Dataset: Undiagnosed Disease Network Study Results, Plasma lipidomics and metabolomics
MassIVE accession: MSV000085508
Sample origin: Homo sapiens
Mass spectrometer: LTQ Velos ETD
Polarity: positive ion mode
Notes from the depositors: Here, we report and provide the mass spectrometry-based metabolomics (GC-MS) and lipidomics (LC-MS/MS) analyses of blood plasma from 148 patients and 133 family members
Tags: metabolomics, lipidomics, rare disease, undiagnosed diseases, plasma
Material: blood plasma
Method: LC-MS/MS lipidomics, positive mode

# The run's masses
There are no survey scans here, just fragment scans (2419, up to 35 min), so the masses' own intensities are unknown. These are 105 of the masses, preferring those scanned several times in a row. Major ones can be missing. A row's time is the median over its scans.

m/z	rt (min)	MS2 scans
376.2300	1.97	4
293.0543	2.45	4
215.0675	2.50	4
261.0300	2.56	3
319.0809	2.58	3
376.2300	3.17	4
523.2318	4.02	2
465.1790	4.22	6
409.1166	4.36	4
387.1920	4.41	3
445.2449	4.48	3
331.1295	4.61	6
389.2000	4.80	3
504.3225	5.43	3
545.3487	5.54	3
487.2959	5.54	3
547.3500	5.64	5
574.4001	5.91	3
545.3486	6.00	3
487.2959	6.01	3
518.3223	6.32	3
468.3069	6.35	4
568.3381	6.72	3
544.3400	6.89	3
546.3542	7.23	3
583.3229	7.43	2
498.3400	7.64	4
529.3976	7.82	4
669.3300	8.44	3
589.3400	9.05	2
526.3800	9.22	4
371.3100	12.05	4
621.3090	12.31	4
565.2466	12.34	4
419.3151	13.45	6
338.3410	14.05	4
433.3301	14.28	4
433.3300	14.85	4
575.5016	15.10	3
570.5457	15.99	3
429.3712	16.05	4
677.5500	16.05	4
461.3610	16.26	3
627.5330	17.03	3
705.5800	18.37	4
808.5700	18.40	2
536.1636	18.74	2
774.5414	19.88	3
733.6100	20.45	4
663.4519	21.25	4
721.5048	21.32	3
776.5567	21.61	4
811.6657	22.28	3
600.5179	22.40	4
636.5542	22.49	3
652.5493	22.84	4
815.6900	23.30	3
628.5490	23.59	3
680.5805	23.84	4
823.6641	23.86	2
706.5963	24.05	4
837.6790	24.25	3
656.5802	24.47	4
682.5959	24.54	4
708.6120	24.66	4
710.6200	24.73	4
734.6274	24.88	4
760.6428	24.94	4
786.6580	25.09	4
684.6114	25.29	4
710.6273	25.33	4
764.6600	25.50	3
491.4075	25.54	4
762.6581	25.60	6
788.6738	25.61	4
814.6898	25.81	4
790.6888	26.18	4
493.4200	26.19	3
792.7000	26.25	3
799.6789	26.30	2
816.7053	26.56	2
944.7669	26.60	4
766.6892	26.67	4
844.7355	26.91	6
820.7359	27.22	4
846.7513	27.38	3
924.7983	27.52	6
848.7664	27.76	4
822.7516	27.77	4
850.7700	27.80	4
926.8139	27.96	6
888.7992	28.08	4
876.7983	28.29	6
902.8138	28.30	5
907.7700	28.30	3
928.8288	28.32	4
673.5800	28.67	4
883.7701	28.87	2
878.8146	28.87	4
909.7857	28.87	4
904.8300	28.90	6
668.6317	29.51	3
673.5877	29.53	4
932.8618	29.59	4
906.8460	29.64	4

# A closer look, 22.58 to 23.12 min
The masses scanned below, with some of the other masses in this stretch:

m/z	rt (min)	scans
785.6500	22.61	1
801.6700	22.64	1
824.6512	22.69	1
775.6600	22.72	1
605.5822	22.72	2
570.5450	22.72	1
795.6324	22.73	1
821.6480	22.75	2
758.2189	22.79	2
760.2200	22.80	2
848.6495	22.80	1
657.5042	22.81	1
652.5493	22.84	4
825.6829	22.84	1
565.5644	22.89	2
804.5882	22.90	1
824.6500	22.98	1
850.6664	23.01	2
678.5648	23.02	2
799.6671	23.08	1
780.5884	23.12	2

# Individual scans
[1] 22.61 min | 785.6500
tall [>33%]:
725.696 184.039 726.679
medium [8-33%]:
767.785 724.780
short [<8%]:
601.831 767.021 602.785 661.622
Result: Tentative composition C45H90N2O6P+. A better scan would help confirm this.

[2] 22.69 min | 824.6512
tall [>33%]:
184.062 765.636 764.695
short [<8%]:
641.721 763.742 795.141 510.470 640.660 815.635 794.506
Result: Tentative composition C48H91NO7P+. A better scan would help confirm this.

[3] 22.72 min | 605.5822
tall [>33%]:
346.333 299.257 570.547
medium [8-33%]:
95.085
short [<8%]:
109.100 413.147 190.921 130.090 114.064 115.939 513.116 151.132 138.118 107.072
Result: Reads as inorganic or metal-containing ion. A better scan would help confirm this.

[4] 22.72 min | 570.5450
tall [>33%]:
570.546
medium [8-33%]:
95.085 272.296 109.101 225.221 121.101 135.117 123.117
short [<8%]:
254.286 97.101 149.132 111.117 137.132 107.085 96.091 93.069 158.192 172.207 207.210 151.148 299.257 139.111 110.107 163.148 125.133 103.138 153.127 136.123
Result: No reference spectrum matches. Formula: undetermined. Low-mass fragments fit 163.148 C12H19+, 153.127 C10H17O+, 151.148 C11H19+, 149.132 C11H17+, 139.111 C9H15O+, 137.132 C10H17+, 135.117 C10H15+, 125.133 C9H17+, 123.117 C9H15+, 121.101 C9H13+, 111.117 C8H15+, 109.101 C8H13+, 107.085 C8H11+, 97.101 C7H13+, 95.085 C7H11+, 93.069 C7H9+.

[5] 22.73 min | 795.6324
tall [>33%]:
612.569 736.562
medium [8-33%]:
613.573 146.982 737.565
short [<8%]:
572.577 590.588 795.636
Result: Ion C44H89N2NaO6P+, likely [M+Na]+ of C44H89N2O6P; structure open. Likely class: Sphingolipids.
Fragment ions: 146.982 C2H5NaO4P+; 736.562 C41H80NNaO6P+ (C3H9N lost); 795.636 precursor

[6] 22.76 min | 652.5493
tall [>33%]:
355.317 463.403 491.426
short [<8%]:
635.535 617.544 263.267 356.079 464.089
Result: Composition C39H74NO6+; not identified further. A better scan would help confirm this.

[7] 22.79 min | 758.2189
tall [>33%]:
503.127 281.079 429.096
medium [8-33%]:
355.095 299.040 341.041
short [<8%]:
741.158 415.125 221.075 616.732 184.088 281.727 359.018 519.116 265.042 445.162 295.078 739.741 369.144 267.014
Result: Reads as siloxane background ion. A better scan would help confirm this.

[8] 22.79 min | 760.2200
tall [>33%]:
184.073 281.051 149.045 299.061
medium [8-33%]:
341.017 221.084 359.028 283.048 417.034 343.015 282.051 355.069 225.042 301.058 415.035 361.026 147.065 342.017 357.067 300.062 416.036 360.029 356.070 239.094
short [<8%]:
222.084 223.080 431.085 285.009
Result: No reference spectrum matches. Formula: undetermined. Low-mass fragments fit 149.045 C5H9O5+, 147.065 C6H11O4+.

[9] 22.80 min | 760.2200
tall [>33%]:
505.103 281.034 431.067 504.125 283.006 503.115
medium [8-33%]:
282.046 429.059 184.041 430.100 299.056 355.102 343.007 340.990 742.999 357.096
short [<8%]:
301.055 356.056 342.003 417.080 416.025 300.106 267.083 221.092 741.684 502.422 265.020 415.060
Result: Reads as siloxane background ion. A better scan would help confirm this.

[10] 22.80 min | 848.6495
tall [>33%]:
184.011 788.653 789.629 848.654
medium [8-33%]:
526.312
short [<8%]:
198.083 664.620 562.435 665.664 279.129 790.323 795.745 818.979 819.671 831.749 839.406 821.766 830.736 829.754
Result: Tentative composition C50H91NO7P+. A better scan would help confirm this.

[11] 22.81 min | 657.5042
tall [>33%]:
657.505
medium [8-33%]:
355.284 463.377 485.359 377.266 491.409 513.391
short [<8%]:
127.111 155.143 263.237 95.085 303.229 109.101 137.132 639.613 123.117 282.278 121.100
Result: Tentative composition C39H70NaO6+.
Fragment ions: 95.085 C7H11+; 109.101 C8H13+; 127.111 C8H15O+; 137.132 C10H17+; 155.143 C10H19O+; 263.237 C18H31O+; 303.229 C18H32NaO2+; 355.284 C21H39O4+; 377.266 C21H38NaO4+; 463.377 C29H51O4+ (C10H19NaO2 lost); 485.359 C29H50NaO4+ (C10H20O2 lost); 491.409 C31H55O4+ (C8H15NaO2 lost); 513.391 C31H54NaO4+ (C8H16O2 lost); 657.505 precursor

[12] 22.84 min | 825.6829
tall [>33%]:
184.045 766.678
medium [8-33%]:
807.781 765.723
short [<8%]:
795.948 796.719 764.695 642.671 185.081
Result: Composition C48H94N2O6P+; not identified further. A better scan would help confirm this.

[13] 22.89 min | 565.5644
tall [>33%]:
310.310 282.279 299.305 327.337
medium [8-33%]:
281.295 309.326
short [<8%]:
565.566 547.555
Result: Likely N-[2-(hexadecanoylamino)ethyl]octadecanamide, CCCCCCCCCCCCCCCCCC(=O)NCCNC(=O)CCCCCCCCCCCCCCC or a close isomer (C36H72N2O2, [M+H]+). Likely class: Fatty Acyls.
Fragment ions: 281.295 C18H37N2+; 282.279 C18H36NO+; 299.305 C18H39N2O+; 309.326 C20H41N2+; 310.310 C20H40NO+; 327.337 C20H43N2O+; 565.566 precursor

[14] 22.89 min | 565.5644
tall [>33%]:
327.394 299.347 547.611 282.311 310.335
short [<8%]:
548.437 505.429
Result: Composition C36H73N2O2+; not identified further. A better scan would help confirm this.

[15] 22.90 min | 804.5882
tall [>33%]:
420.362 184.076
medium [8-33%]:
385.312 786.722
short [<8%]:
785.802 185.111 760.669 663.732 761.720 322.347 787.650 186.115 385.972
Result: Composition C47H83NO7P+; not identified further. A better scan would help confirm this.
Fragment ions: 184.076 C12H10NO+; 420.362 C30H46N+

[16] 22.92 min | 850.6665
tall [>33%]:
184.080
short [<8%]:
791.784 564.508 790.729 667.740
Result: Tentative composition C50H93NO7P+.

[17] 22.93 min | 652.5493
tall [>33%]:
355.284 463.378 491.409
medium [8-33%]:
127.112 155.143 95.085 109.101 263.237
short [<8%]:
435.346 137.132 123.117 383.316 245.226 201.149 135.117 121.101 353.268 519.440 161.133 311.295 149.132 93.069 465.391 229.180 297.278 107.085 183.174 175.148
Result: triacylglycerol; TG 36:2; C39H70O6; [M+NH4]+.
Fragment ions: 95.085 C7H11+; 109.101 C8H13+; 123.117 C9H15+; 127.112 C8H15O+; 137.132 C10H17+; 155.143 C10H19O+; 245.226 C18H29+; 263.237 C18H31O+; 355.284 C21H39O4+; 383.316 C23H43O4+; 435.346 C27H47O4+; 463.378 C29H51O4+ (C10H23NO2 lost); 491.409 C31H55O4+ (C8H19NO2 lost)

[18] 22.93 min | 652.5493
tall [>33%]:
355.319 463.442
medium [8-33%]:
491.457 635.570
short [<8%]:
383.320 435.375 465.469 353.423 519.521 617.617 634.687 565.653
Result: Tentative composition C39H74NO6+.
Fragment ions: 355.319 C22H43O3+

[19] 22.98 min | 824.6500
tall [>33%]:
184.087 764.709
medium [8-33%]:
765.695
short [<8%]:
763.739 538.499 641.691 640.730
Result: Tentative composition C48H91NO7P+. A better scan would help confirm this.
Fragment ions: 184.087 C13H12O+•

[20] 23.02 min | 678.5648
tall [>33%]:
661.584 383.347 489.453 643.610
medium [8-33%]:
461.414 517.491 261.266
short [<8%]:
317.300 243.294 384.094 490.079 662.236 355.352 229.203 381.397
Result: Composition C41H76NO6+; not identified further. A better scan would help confirm this. Some main peaks are unassigned, so the spectrum may be mixed.

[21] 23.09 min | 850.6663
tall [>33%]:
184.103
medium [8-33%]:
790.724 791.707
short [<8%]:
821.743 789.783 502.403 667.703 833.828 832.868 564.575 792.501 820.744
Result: Tentative composition C50H93NO7P+. A better scan would help confirm this.

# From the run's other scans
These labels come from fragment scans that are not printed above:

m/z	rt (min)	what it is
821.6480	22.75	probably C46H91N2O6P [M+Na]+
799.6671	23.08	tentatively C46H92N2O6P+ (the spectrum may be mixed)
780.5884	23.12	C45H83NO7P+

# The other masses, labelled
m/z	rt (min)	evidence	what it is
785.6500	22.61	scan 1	tentatively C45H90N2O6P+
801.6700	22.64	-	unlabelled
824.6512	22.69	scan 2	tentatively C48H91NO7P+
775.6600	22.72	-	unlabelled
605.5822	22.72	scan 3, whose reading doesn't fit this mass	unlabelled
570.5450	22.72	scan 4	unlabelled
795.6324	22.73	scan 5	probably C44H89N2O6P [M+Na]+
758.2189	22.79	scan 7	probably a siloxane background ion
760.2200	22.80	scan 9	probably a siloxane background ion
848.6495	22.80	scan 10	tentatively C50H91NO7P+
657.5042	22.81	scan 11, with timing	probably [M+Na]+ of the molecule that gives 652.5493 (TG 36:2)
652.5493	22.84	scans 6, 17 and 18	TG 36:2, C39H70O6 [M+NH4]+
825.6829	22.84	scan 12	probably C48H94N2O6P+
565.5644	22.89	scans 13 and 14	likely N-[2-(hexadecanoylamino)ethyl]octadecanamide or an isomer, C36H72N2O2 [M+H]+, usually a lab contaminant
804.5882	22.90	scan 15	probably C47H83NO7P+
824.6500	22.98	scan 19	tentatively C48H91NO7P+
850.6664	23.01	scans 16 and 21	tentatively C50H93NO7P+
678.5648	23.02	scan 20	probably C41H76NO6+ (the spectrum may be mixed)

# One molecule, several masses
- At 22.84 min, 2 masses probably come from one molecule, TG 36:2 (C39H70O6): 652.5493 [M+NH4]+ and 657.5042 [M+Na]+.